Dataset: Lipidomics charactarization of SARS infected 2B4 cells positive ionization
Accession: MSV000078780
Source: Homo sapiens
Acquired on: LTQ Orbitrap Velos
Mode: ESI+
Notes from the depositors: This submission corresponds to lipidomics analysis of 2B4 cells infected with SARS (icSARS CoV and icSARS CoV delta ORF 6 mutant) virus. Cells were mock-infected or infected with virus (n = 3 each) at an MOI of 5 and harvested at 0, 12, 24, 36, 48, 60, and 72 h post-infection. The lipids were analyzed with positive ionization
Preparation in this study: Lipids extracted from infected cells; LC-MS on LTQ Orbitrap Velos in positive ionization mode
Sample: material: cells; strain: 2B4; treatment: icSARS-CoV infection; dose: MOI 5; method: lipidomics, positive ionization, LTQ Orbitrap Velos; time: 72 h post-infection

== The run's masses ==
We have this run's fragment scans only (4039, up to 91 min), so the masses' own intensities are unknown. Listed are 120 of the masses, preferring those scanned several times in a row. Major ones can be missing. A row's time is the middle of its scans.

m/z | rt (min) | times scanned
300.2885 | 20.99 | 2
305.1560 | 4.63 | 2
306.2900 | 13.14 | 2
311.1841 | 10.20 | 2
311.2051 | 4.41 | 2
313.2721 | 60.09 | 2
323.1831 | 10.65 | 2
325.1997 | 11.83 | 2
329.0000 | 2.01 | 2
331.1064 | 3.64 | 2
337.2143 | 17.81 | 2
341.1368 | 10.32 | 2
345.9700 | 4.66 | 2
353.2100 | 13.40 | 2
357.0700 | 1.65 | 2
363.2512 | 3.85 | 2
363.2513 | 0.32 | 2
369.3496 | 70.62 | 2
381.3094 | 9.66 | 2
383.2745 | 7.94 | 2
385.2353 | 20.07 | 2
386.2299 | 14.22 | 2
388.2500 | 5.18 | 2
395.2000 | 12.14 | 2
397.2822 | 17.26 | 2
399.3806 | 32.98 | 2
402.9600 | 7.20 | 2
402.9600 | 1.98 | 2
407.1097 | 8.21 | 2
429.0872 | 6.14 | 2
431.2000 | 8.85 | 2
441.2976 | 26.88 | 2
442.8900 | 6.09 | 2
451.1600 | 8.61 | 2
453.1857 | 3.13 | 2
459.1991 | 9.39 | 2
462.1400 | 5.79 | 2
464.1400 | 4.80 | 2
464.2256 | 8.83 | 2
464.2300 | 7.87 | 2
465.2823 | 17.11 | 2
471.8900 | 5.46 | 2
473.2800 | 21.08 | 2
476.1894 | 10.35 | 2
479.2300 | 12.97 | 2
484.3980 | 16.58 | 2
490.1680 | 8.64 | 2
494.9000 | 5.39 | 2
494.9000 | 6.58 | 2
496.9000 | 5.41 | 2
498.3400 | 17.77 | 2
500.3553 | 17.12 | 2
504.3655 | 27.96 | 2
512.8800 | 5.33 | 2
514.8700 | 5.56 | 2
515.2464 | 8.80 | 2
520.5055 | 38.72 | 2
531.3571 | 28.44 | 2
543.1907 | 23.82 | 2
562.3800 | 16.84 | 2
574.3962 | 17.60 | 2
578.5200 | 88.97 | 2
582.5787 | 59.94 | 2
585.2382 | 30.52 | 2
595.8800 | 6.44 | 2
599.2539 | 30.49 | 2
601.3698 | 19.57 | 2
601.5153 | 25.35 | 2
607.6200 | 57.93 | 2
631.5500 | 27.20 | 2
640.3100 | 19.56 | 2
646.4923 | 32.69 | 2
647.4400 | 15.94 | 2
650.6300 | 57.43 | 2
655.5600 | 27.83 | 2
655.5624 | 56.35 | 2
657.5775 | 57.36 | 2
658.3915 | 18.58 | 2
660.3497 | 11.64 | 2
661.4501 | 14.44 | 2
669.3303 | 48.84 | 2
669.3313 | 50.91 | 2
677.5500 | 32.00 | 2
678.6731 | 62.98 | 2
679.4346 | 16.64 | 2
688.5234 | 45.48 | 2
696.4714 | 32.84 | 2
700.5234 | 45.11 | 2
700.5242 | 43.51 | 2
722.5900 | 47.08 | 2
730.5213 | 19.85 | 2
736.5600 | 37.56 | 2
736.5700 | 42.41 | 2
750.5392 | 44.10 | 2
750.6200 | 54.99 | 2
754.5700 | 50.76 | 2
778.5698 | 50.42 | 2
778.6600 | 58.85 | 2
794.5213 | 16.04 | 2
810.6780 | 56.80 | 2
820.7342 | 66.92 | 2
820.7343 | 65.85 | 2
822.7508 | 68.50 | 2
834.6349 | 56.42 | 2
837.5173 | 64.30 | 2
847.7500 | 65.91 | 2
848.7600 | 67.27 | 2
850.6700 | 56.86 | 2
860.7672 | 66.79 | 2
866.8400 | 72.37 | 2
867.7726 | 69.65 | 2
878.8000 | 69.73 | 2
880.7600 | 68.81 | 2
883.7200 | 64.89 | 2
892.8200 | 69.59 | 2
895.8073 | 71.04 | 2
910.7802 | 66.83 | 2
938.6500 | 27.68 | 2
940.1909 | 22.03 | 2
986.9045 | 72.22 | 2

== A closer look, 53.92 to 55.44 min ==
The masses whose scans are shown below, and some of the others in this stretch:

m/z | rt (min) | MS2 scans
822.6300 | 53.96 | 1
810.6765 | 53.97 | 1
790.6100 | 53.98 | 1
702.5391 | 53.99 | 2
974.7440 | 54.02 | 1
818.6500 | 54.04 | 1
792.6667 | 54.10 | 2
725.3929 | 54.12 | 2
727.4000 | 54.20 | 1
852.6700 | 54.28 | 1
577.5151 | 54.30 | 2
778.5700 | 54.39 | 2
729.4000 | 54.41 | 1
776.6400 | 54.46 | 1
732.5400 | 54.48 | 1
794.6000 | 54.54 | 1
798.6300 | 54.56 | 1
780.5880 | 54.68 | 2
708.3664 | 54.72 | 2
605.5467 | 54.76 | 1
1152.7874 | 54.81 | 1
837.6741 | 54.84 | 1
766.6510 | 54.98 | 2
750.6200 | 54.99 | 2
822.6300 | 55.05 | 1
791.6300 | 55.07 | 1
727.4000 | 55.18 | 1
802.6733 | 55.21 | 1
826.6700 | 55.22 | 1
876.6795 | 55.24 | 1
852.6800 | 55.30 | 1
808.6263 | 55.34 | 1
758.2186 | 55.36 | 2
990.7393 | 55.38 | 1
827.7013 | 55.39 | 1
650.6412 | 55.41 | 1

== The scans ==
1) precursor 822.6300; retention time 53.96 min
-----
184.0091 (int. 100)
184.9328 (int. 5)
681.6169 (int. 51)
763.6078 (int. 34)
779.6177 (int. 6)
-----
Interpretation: Best ion formula, uncertain: C48H89NO7P+. A better scan would help confirm this.

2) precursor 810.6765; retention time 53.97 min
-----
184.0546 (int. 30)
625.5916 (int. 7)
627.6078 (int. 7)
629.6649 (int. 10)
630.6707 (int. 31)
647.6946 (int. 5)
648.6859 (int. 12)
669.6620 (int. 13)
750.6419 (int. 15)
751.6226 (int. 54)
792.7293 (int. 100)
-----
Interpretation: Best ion formula, uncertain: C48H92NO8+. A better scan would help confirm this. Much of the strong signal is not assigned to this ion.

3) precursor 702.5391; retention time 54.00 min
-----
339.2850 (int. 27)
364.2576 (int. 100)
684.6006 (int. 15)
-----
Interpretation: Composition C39H77NO7P+; not identified further.

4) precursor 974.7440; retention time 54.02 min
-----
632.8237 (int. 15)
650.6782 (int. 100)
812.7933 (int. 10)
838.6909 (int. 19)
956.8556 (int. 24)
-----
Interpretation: Probably Hex2Cer 42:1;O2, C54H103NO13, as [M+H]+. A better scan would help confirm this. Confidence 0.73.
Fragment ions: m/z 650.6782 C43H88NO2+

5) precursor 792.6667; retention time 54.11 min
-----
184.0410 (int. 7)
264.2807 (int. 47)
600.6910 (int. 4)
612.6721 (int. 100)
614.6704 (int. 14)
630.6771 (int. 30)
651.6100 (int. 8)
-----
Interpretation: Composition C48H90NO7+; not identified further. A better scan would help confirm this.

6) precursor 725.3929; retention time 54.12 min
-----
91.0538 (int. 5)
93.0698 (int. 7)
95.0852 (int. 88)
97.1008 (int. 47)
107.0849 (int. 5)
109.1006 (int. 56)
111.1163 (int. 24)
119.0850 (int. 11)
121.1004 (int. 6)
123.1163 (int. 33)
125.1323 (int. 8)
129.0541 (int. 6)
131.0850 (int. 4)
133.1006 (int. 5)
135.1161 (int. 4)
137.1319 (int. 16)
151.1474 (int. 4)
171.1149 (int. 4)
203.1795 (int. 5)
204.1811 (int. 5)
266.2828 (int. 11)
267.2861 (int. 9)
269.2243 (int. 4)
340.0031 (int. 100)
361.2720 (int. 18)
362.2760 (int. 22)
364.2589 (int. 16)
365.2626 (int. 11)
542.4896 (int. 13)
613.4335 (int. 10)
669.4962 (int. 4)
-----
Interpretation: Small ions: 137.1319 C10H17+, 133.1006 C10H13+, 129.0541 C6H9O3+, 125.1323 C9H17+, 123.1163 C9H15+, 121.1004 C9H13+, 119.0850 C9H11+, 111.1163 C8H15+, 109.1006 C8H13+, 97.1008 C7H13+, 95.0852 C7H11+, 93.0698 C7H9+.

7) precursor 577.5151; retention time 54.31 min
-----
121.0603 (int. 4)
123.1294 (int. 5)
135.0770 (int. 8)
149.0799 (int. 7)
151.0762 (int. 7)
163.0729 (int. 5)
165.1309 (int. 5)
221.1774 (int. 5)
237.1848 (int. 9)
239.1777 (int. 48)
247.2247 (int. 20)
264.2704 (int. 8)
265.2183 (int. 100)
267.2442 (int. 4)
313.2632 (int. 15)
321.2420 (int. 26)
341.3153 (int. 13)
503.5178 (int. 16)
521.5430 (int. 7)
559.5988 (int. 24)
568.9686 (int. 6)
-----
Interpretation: Best ion formula, uncertain: C37H69O4+. A better scan would help confirm this.

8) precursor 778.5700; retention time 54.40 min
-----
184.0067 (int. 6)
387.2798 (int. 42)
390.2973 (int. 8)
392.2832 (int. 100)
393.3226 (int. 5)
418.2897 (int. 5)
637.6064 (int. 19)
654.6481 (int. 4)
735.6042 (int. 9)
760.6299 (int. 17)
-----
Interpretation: Composition C45H81NO7P+; not identified further. Confidence 0.93. Class: Glycerophospholipids. A better scan would help confirm this.
Fragment ions: m/z 390.2973 C24H40NO3+

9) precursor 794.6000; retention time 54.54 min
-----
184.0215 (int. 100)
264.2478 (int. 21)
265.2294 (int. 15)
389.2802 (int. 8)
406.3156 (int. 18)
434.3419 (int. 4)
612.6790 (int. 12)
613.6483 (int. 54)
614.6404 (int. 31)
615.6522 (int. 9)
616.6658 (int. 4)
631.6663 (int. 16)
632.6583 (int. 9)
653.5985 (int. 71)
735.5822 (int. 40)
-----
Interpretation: Best ion formula, uncertain: C46H85NO7P+. A better scan would help confirm this.

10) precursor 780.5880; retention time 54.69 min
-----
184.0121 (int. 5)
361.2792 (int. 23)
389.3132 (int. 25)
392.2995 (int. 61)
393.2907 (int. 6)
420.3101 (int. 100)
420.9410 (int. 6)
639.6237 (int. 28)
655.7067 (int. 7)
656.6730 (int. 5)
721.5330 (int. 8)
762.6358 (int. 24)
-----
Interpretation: Best ion formula, uncertain: C45H83NO7P+. A better scan would help confirm this.

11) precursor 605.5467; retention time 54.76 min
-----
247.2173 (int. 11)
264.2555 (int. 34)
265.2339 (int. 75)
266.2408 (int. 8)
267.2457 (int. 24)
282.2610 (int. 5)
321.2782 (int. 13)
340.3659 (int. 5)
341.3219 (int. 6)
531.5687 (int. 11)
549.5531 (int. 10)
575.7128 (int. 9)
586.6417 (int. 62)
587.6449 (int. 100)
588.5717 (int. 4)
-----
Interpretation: Composition C39H73O4+; not identified further. A better scan would help confirm this. Much of the strong signal is not assigned to this ion.

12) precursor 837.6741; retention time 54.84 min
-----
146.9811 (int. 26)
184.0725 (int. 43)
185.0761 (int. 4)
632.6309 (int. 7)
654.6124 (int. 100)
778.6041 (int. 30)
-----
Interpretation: Probably SM 42:1;O2, C47H95N2O6P, as [M+Na]+. Confidence 0.81.
Fragment ions: m/z 778.6041 C44H86NNaO6P+ | m/z 654.6124 C42H81NNaO2+ | m/z 146.9811 C2H5NaO4P+

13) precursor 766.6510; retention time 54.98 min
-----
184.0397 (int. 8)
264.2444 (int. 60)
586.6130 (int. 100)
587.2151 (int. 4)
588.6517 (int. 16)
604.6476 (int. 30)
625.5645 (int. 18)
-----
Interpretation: Composition C46H88NO7+; not identified further. A better scan would help confirm this.

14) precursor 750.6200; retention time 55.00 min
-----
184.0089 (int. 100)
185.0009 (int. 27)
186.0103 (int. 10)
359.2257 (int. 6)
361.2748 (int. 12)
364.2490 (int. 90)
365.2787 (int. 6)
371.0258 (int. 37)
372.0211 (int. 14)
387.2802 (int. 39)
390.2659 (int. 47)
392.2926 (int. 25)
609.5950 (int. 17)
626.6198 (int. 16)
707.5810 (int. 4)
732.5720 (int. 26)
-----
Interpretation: Best ion formula, uncertain: C45H84NO7+. A better scan would help confirm this.

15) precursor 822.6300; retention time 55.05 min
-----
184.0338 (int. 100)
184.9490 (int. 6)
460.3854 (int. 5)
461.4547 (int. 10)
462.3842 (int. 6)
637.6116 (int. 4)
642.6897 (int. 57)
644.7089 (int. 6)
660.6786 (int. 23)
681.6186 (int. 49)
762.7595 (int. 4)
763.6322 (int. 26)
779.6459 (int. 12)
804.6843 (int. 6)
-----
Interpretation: Best ion formula, uncertain: C48H89NO7P+. A better scan would help confirm this.

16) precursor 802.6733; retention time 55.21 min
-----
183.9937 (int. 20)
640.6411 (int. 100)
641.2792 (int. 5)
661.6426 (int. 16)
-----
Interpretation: Best ion formula, uncertain: C46H92NO9+. A better scan would help confirm this.

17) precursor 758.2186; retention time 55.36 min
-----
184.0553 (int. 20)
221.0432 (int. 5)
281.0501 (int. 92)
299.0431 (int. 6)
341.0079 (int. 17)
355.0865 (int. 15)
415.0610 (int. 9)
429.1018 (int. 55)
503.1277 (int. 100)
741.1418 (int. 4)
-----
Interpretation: Likely siloxane background ion. Confidence 0.95.

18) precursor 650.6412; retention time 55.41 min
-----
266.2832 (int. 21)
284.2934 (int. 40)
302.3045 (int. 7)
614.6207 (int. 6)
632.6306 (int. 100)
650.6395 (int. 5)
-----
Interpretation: Likely formula C42H83NO3 ([M+H]+, ion C42H84NO3+). Confidence 1.00. Class: Sphingolipids.
Fragment ions: m/z 650.6395 precursor | m/z 632.6306 C42H82NO2+ | m/z 614.6207 C42H80NO+ | m/z 302.3045 C18H40NO2+ | m/z 284.2934 C18H38NO+ | m/z 266.2832 C18H36N+

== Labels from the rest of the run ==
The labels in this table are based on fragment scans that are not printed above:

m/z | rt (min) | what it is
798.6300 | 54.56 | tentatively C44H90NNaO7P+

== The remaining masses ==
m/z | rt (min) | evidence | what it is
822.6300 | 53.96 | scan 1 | tentatively C48H89NO7P+
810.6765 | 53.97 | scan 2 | tentatively C48H92NO8+ (the spectrum may be mixed)
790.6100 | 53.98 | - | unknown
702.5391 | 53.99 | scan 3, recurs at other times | probably C39H77NO7P+ (perhaps background, or a peak's tail)
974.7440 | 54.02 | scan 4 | likely Hex2Cer 42:1;O2, C54H103NO13 [M+H]+
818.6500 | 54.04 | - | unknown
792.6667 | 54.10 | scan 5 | probably C48H90NO7+
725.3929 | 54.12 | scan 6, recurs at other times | unknown (perhaps background, or a peak's tail)
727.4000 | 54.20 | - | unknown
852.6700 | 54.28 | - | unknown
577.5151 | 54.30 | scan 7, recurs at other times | tentatively C37H69O4+ (perhaps background, or a peak's tail)
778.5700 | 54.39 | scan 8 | probably C45H81NO7P+
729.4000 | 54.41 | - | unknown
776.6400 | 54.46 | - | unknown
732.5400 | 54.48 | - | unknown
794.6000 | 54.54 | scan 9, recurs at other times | tentatively C46H85NO7P+ (perhaps background, or a peak's tail)
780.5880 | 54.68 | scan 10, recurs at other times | tentatively C45H83NO7P+ (perhaps background, or a peak's tail)
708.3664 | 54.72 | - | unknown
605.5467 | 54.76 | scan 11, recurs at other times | probably C39H73O4+ (the spectrum may be mixed) (perhaps background, or a peak's tail)
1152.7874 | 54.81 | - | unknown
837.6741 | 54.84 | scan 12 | likely SM 42:1;O2, C47H95N2O6P [M+Na]+
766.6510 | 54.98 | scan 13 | probably C46H88NO7+
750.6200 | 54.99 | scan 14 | tentatively C45H84NO7+
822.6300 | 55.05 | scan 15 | tentatively C48H89NO7P+
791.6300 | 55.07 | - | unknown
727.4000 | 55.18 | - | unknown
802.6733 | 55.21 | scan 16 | tentatively C46H92NO9+
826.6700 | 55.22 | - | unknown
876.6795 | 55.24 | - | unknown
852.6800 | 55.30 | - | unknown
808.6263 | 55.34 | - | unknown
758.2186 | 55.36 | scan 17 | probably a siloxane background ion
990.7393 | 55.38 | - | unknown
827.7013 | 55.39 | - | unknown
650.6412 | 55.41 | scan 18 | probably C42H83NO3 [M+H]+